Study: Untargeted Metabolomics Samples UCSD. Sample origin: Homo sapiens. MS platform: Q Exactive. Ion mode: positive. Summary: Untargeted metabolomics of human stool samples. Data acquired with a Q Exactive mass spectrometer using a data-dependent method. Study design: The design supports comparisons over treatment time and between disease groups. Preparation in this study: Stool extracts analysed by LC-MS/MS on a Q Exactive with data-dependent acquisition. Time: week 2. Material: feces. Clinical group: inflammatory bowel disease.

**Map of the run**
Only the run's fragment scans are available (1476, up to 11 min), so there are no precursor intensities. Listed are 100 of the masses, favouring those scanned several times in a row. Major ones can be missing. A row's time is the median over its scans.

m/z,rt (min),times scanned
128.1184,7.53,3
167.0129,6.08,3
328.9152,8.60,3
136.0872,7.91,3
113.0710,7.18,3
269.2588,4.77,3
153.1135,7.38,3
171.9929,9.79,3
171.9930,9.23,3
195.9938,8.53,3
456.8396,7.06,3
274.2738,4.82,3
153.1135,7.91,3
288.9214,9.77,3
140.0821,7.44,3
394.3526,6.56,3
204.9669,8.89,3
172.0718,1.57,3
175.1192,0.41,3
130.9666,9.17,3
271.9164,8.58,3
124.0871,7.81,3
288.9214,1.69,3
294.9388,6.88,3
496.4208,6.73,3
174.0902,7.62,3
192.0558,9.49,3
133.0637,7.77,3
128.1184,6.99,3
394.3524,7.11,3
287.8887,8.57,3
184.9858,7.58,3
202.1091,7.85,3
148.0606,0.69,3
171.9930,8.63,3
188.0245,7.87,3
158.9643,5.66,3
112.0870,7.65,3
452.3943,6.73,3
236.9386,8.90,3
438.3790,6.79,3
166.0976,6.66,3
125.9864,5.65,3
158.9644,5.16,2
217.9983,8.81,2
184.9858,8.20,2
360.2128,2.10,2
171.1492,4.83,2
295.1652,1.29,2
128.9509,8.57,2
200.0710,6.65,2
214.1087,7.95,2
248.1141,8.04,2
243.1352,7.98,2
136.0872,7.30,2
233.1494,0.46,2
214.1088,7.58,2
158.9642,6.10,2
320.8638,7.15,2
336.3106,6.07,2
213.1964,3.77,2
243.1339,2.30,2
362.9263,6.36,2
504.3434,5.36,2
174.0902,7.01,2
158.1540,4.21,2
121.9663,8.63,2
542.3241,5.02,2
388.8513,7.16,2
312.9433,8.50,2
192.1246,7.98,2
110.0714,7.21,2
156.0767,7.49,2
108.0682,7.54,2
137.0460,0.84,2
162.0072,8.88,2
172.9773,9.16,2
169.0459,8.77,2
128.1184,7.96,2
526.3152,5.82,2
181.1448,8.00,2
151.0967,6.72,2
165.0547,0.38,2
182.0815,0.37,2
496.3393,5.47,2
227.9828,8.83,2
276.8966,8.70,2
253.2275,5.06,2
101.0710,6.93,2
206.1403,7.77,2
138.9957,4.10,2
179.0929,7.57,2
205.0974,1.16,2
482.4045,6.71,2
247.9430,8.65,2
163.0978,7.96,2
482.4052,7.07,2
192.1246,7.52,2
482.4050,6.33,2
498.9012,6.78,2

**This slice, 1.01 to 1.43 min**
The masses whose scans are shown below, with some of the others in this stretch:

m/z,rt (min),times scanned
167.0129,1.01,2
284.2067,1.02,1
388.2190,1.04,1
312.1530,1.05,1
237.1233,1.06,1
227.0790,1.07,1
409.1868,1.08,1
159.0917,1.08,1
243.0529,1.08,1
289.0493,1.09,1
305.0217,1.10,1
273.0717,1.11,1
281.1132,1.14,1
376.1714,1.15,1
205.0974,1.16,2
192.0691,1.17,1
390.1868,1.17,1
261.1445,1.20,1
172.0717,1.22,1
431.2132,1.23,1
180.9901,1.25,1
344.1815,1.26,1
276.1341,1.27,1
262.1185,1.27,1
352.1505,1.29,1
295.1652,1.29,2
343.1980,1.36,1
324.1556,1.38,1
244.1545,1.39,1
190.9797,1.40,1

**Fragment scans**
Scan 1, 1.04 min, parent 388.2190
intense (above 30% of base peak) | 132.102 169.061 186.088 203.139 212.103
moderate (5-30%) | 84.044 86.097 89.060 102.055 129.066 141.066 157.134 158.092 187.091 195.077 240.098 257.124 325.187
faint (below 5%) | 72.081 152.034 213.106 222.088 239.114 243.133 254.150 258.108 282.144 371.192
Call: Likely formula C16H29N5O6 ([M+H]+, ion C16H30N5O6+). (p = 0.99).
Fragment ions: 72.081 C4H10N+ | 84.044 C4H6NO+ | 86.097 C5H12N+ | 89.060 C4H9O2+ | 102.055 C4H8NO2+ | 129.066 C5H9N2O2+ | 132.102 C6H14NO2+ | 141.066 C6H9N2O2+ | 152.034 C7H6NO3+ | 157.134 C8H17N2O+ | 158.092 C6H12N3O2+ | 169.061 C7H9N2O3+ | 186.088 C7H12N3O3+ | 195.077 C9H11N2O3+ | 203.139 C9H19N2O3+ | 212.103 C9H14N3O3+ | 239.114 C10H15N4O3+ | 240.098 C10H14N3O4+ | 243.133 C11H19N2O4+ | 254.150 C12H20N3O3+ | 257.124 C10H17N4O4+ | 258.108 C10H16N3O5+ | 325.187 C15H25N4O4+ | 371.192 C16H27N4O6+

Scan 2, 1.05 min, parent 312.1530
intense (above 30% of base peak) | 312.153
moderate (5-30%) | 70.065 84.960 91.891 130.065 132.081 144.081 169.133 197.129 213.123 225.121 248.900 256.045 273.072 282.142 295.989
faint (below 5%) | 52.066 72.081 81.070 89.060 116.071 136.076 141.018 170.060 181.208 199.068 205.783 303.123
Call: Ion formula probably C12H23N3NaO5+. May be an in-source fragment. (p = 0.63).
Fragment ions: 70.065 C4H8N+ | 72.081 C4H10N+ | 81.070 C6H9+ | 89.060 C4H9O2+ | 116.071 C5H10NO2+ | 130.065 C9H8N+ | 132.081 C9H10N+ | 136.076 C8H10NO+ | 141.018 C6H5O4+ | 144.081 C10H10N+ | 169.133 C9H17N2O+ | 170.060 C11H8NO+ | 197.129 C10H17N2O2+ | 199.068 C6H12N2NaO4+ | 213.123 C10H17N2O3+ | 225.121 C9H18N2NaO3+ | 282.142 C11H21N3NaO4+ | 312.153 C12H23N3NaO5+ (precursor)

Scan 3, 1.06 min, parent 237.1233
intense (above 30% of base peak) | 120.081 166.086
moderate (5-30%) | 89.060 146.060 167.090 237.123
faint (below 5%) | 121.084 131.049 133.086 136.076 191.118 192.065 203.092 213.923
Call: Ion formula C12H17N2O3+; adduct and structure open. (p = 1.00). Class: Carboxylic acids and derivatives.
Possible structures for C12H16N2O3 [M+H]+ (probability): Ala-phe, CC(N)C(=O)NC(Cc1ccccc1)C(=O)O: 0.29 | 2-(ethylcarbamoylamino)-3-phenylpropanoic acid, CCNC(=O)NC(Cc1ccccc1)C(=O)O: 0.08 | beta-Ala-Phe, NCCC(=O)NC(Cc1ccccc1)C(=O)O: 0.03 | none of these: 0.60
Fragment ions: 120.081 C8H10N+ | 146.060 C9H8NO+ | 166.086 C9H12NO2+ | 191.118 C11H15N2O+ | 237.123 C12H17N2O3+ (precursor)

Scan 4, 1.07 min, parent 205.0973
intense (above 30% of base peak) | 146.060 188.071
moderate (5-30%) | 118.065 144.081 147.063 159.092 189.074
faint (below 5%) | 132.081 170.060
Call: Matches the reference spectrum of Tryptophan. Formula C11H12N2O2, ion [M+H]+, structure O=C(O)C(N)Cc1c[nH]c2ccccc12. The isomer O=C(O)CNCc1c[nH]c2ccccc12 fits about as well. Compound class: Organoheterocyclic compounds / Indoles and derivatives.
Fragment ions: 118.065 C8H8N+ | 132.081 C9H10N+ | 144.081 C10H10N+ | 146.060 C9H8NO+ | 159.092 C10H11N2+ | 170.060 C11H8NO+ | 188.071 C11H10NO2+

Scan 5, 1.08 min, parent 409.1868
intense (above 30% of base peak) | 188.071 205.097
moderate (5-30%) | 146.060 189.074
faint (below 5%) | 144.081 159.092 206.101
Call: Comes out with scan 4, and together they fit one molecule, C11H12N2O2, as [M+H]+ there and [2M+H]+ here. So this ion is probably C22H25N4O4+.
Fragment ions: 146.060 C9H8NO+ | 188.071 C11H10NO2+ | 205.097 C11H13N2O2+

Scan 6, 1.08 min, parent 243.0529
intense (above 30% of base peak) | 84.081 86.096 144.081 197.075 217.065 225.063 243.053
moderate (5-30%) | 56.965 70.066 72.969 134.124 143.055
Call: Appears at about the same time as scan 4, and together they fit one molecule, C11H12N2O2, as [M+H]+ there and [M+K]+ here. The ion is then C11H12KN2O2+.

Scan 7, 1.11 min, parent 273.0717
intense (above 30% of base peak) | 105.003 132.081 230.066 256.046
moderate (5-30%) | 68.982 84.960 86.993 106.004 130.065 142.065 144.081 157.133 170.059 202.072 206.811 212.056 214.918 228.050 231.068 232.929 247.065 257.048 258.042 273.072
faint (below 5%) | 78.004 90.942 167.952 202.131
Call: Losses from the precursor: NH3 to 256.046, HNCO to 230.066. Formula candidates: C10H13N2O7+ 0.90. If right, neutral C10H12N2O7, [M+H]+. Assuming C10H13N2O7+: assigned ions: 256.046 C10H10NO7+, 230.066 C9H12NO6+, 228.050 C9H10NO6+, 212.056 C9H10NO5+, 202.072 C8H12NO5+, 132.081 C9H10N+, 130.065 C9H8N+.

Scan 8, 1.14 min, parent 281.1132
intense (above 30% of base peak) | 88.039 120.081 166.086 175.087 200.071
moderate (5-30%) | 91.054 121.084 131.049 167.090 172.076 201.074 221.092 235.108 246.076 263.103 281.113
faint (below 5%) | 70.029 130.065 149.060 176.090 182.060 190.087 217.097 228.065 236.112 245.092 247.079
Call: Putatively Asp-Phe (C13H16N2O5, [M+H]+): NC(CC(=O)O)C(O)=NC(Cc1ccccc1)C(=O)O A positional isomer or stereoisomer could give the same spectrum. Class: Organic acids and derivatives / Carboxylic acids and derivatives.
Fragment ions: 70.029 C3H4NO+ | 88.039 C3H6NO2+ | 91.054 C7H7+ benzyl/tropylium | 120.081 C8H10N+ phenylalanine immonium | 130.065 C9H8N+ | 131.049 C9H7O+ | 149.060 C9H9O2+ (piece *C(Cc1ccccc1)C(=O)O) | 166.086 C9H12NO2+ | 172.076 C11H10NO+ | 175.087 C10H11N2O+ | 182.060 C12H8NO+ | 190.087 C11H12NO2+ | 200.071 C12H10NO2+ | 217.097 C12H13N2O2+ | 221.092 C11H13N2O3+ (piece *C(N)C(O)=NC(Cc1ccccc1)C(=O)O) | 228.065 C13H10NO3+ | 235.108 C12H15N2O3+ | 245.092 C13H13N2O3+ | 246.076 C13H12NO4+ | 263.103 C13H15N2O4+ | 281.113 C13H17N2O5+ (precursor)

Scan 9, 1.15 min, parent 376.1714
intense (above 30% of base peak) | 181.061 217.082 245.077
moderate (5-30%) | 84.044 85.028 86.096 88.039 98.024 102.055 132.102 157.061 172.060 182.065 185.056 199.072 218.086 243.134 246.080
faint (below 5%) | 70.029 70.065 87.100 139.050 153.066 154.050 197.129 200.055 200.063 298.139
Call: Likely formula C15H25N3O8 ([M+H]+, ion C15H26N3O8+). (p = 0.98). Class: Polypeptides.
Possible structures for C15H25N3O8 [M+H]+ (probability): Asp-Glu-Leu, CC(C)CC(NC(=O)C(CCC(=O)O)NC(=O)C(N)CC(=O)O)C(=O)O: 0.10 | Asp-Glu-Ile, CCC(C)C(NC(=O)C(CCC(=O)O)NC(=O)C(N)CC(=O)O)C(=O)O: 0.07 | Glu-Asp-Ile, CCC(C)C(NC(=O)C(CC(=O)O)NC(=O)C(N)CCC(=O)O)C(=O)O: 0.04 | none of these: 0.79
Fragment ions: 70.065 C4H8N+ | 84.044 C4H6NO+ | 85.028 C4H5O2+ | 86.096 C5H12N+ | 88.039 C3H6NO2+ | 98.024 C4H4NO2+ | 102.055 C4H8NO2+ | 132.102 C6H14NO2+ | 139.050 C6H7N2O2+ | 154.050 C7H8NO3+ | 157.061 C6H9N2O3+ | 172.060 C7H10NO4+ | 181.061 C8H9N2O3+ | 185.056 C7H9N2O4+ | 197.129 C10H17N2O2+ | 199.072 C8H11N2O4+ | 217.082 C8H13N2O5+ | 243.134 C11H19N2O4+ | 245.077 C9H13N2O6+

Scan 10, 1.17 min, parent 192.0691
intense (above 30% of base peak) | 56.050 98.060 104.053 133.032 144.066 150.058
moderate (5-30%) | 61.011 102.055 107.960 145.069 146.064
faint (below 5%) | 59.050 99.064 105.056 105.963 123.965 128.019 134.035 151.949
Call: [M+H]+, C7H13NO3S, CSCCC(NC(C)=O)C(=O)O, N-acetyl-dl-methionine [level 2] Alternative with the same formula: CCCC(=O)NC(CS)C(=O)O. Compound class: Organic acids and derivatives / Carboxylic acids and derivatives.
Fragment ions: 56.050 C3H6N+ | 61.011 C2H5S+ | 98.060 C5H8NO+ | 102.055 C4H8NO2+ | 104.053 C4H10NS+ | 133.032 C5H9O2S+ | 144.066 C6H10NO3+ | 146.064 C6H12NOS+ | 150.058 C5H12NO2S+

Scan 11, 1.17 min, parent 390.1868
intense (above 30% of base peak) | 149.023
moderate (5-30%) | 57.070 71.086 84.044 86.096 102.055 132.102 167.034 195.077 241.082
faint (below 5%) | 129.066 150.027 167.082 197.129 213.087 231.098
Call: [M+H]+ of C16H27N3O8; a weak lead is Glu-Glu-Ile, CCC(C)C(NC(=O)C(CCC(=O)O)NC(=O)C(N)CCC(=O)O)C(=O)O or something close to it. (p = 0.51). Class: Polypeptides.
Fragment ions: 57.070 C4H9+ | 71.086 C5H11+ | 84.044 C4H6NO+ | 86.096 C5H12N+ | 102.055 C4H8NO2+ | 132.102 C6H14NO2+ | 149.023 C8H5O3+ | 167.034 C8H7O4+ | 195.077 C9H11N2O3+ | 213.087 C9H13N2O4+ | 231.098 C9H15N2O5+ | 241.082 C10H13N2O5+

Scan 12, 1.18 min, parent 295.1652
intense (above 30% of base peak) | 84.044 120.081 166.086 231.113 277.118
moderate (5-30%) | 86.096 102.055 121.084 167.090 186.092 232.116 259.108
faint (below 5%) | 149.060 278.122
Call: Likely formula C15H22N2O4 ([M+H]+, ion C15H23N2O4+). (p = 0.97). Class: Carboxylic acids and derivatives.
Fragment ions: 84.044 C4H6NO+ | 86.096 C5H12N+ | 102.055 C4H8NO2+ | 120.081 C8H10N+ | 166.086 C9H12NO2+ | 186.092 C12H12NO+ | 231.113 C13H15N2O2+

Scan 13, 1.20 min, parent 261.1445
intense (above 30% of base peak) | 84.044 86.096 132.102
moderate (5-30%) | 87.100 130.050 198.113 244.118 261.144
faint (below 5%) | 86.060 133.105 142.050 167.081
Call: Putatively gamma-Glutamylleucine (C11H20N2O5, [M+H]+): CC(C)CC(NC(=O)CCC(N)C(=O)O)C(=O)O Isomers are not excluded. (Organic acids and derivatives > Carboxylic acids and derivatives).
Fragment ions: 84.044 C4H6NO+ | 86.060 C4H8NO+ | 86.096 C5H12N+ | 130.050 C5H8NO3+ | 132.102 C6H14NO2+ | 142.050 C6H8NO3+ | 198.113 C10H16NO3+ | 244.118 C11H18NO5+ | 261.144 C11H21N2O5+ (precursor)

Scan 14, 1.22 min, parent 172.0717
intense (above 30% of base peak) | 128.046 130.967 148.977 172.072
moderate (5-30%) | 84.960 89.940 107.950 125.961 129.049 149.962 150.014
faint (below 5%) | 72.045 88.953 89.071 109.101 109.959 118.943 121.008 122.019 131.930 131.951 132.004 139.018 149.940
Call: [M+H]+ of C6H9N3O3, probably Metronidazole, Cc1ncc([N+](=O)[O-])n1CCO. (p = 0.77).
Possible structures for C6H9N3O3 [M+H]+ (probability): Metronidazole, Cc1ncc([N+](=O)[O-])n1CCO: 0.77 | none of these: 0.23
Fragment ions: 128.046 C4H6N3O2+ | 172.072 C6H10N3O3+ (precursor)

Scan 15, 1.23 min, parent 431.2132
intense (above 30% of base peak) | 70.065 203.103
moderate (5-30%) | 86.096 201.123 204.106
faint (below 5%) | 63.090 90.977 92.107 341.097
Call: Likely formula C18H30N4O8 ([M+H]+, ion C18H31N4O8+). (p = 1.00). Class: Polypeptides.
Possible structures for C18H30N4O8 [M+H]+ (probability): CCC(C)C(NC(=O)C(N)CC(=O)O)C(=O)N1CCCC1C(=O)NC(CO)C(=O)O (in silico): 0.11 | CC(C)CC(NC(=O)C(N)CC(=O)O)C(=O)N1CCCC1C(=O)NC(CO)C(=O)O (in silico): 0.06 | none of these: 0.83
Fragment ions: 70.065 C4H8N+ | 86.096 C5H12N+ | 201.123 C9H17N2O3+ | 203.103 C8H15N2O4+

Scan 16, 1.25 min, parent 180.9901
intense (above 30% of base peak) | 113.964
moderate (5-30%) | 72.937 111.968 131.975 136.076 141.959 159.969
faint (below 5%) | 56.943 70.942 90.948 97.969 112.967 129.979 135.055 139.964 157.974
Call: Reads as inorganic or metal-containing ion. (p = 0.80)

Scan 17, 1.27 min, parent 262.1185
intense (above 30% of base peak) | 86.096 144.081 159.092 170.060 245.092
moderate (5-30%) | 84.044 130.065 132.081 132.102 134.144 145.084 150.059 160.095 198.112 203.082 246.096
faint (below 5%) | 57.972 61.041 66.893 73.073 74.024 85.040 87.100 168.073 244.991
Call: Level 3: C13H15N3O3 | [M+H]+ | Trp-gly or isomer | c1ccc2[nH]cc(CC(N)C(=O)NCC(=O)O)c2c1. Compound class: Organic acids and derivatives / Carboxylic acids and derivatives.
Fragment ions: 74.024 C2H4NO2+ | 130.065 C9H8N+ | 132.081 C9H10N+ | 144.081 C10H10N+ | 159.092 C10H11N2+ | 170.060 C11H8NO+ | 203.082 C11H11N2O2+ | 245.092 C13H13N2O3+

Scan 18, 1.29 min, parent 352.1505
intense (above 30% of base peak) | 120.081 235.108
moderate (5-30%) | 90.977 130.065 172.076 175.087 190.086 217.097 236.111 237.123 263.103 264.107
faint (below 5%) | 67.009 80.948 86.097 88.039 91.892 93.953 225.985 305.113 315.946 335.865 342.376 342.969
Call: [M+H]+ of C16H21N3O6; a weak lead is Asp-Phe-Ala, CC(NC(=O)C(Cc1ccccc1)NC(=O)C(N)CC(=O)O)C(=O)O or something close to it. (p = 0.64). Class: Polypeptides.
Fragment ions: 88.039 C3H6NO2+ | 120.081 C8H10N+ | 130.065 C9H8N+ | 172.076 C11H10NO+ | 175.087 C10H11N2O+ | 190.086 C11H12NO2+ | 217.097 C12H13N2O2+ | 235.108 C12H15N2O3+ | 237.123 C12H17N2O3+ | 263.103 C13H15N2O4+ | 305.113 C15H17N2O5+

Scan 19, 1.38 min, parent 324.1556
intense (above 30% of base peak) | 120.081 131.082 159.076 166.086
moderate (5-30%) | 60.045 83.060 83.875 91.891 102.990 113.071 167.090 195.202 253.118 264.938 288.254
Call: [M+H]+ of C15H21N3O5; probably Ala-Ser-Phe, CC(N)C(=O)NC(CO)C(=O)NC(Cc1ccccc1)C(=O)O or a near isomer. (p = 0.75). Class: Polypeptides.
Fragment ions: 60.045 C2H6NO+ | 83.060 C4H7N2+ | 113.071 C5H9N2O+ | 120.081 C8H10N+ | 131.082 C5H11N2O2+ | 159.076 C6H11N2O3+ | 166.086 C9H12NO2+ | 253.118 C12H17N2O4+

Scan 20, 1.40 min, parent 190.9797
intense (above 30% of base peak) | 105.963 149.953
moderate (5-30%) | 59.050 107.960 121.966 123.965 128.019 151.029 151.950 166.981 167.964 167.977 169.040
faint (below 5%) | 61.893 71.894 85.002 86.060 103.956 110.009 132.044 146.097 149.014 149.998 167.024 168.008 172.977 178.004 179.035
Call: Reads as inorganic or metal-containing ion. This scan alone may not settle the call. (p = 0.78)

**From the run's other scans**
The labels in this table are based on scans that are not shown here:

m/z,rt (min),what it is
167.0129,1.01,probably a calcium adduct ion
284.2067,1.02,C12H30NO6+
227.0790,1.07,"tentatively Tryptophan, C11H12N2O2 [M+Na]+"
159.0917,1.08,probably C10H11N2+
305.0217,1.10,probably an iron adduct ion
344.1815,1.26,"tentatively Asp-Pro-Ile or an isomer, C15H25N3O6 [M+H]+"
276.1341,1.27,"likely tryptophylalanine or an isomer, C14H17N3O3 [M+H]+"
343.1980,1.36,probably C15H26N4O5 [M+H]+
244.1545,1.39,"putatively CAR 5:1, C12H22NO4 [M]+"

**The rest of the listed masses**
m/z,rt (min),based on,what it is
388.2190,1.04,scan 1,probably C16H29N5O6 [M+H]+
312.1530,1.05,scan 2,tentatively C12H23N3NaO5+
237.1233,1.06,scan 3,C12H17N2O3+
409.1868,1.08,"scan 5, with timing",probably [2M+H]+ of the molecule that gives 205.0974 (putatively Tryptophan or an isomer)
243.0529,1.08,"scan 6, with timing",probably [M+K]+ of the molecule that gives 205.0974 (putatively Tryptophan or an isomer)
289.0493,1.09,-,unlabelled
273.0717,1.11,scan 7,unlabelled
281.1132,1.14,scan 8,"putatively Asp-Phe, C13H16N2O5 [M+H]+"
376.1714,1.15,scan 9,probably C15H25N3O8 [M+H]+
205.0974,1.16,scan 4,"putatively Tryptophan or an isomer, C11H12N2O2 [M+H]+"
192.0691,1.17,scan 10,"putatively N-acetyl-dl-methionine or an isomer, C7H13NO3S [M+H]+"
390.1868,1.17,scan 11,"tentatively Glu-Glu-Ile or an isomer, C16H27N3O8 [M+H]+"
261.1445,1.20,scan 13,"putatively gamma-Glutamylleucine or an isomer, C11H20N2O5 [M+H]+"
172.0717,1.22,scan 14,"likely Metronidazole, C6H9N3O3 [M+H]+"
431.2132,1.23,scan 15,probably C18H30N4O8 [M+H]+
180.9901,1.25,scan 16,probably an inorganic or metal-containing ion
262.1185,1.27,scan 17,"tentatively Trp-gly or an isomer, C13H15N3O3 [M+H]+"
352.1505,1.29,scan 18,"tentatively Asp-Phe-Ala or an isomer, C16H21N3O6 [M+H]+"
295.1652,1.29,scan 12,probably C15H22N2O4 [M+H]+
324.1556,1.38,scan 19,"likely Ala-Ser-Phe or an isomer, C15H21N3O5 [M+H]+"
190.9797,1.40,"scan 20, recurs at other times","probably an inorganic or metal-containing ion (perhaps background, or a peak's tail)"

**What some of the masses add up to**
- At 1.16 min, 3 masses probably come from one molecule, putatively Tryptophan or an isomer (C11H12N2O2): 205.0974 [M+H]+, 243.0529 [M+K]+ and 409.1868 [2M+H]+.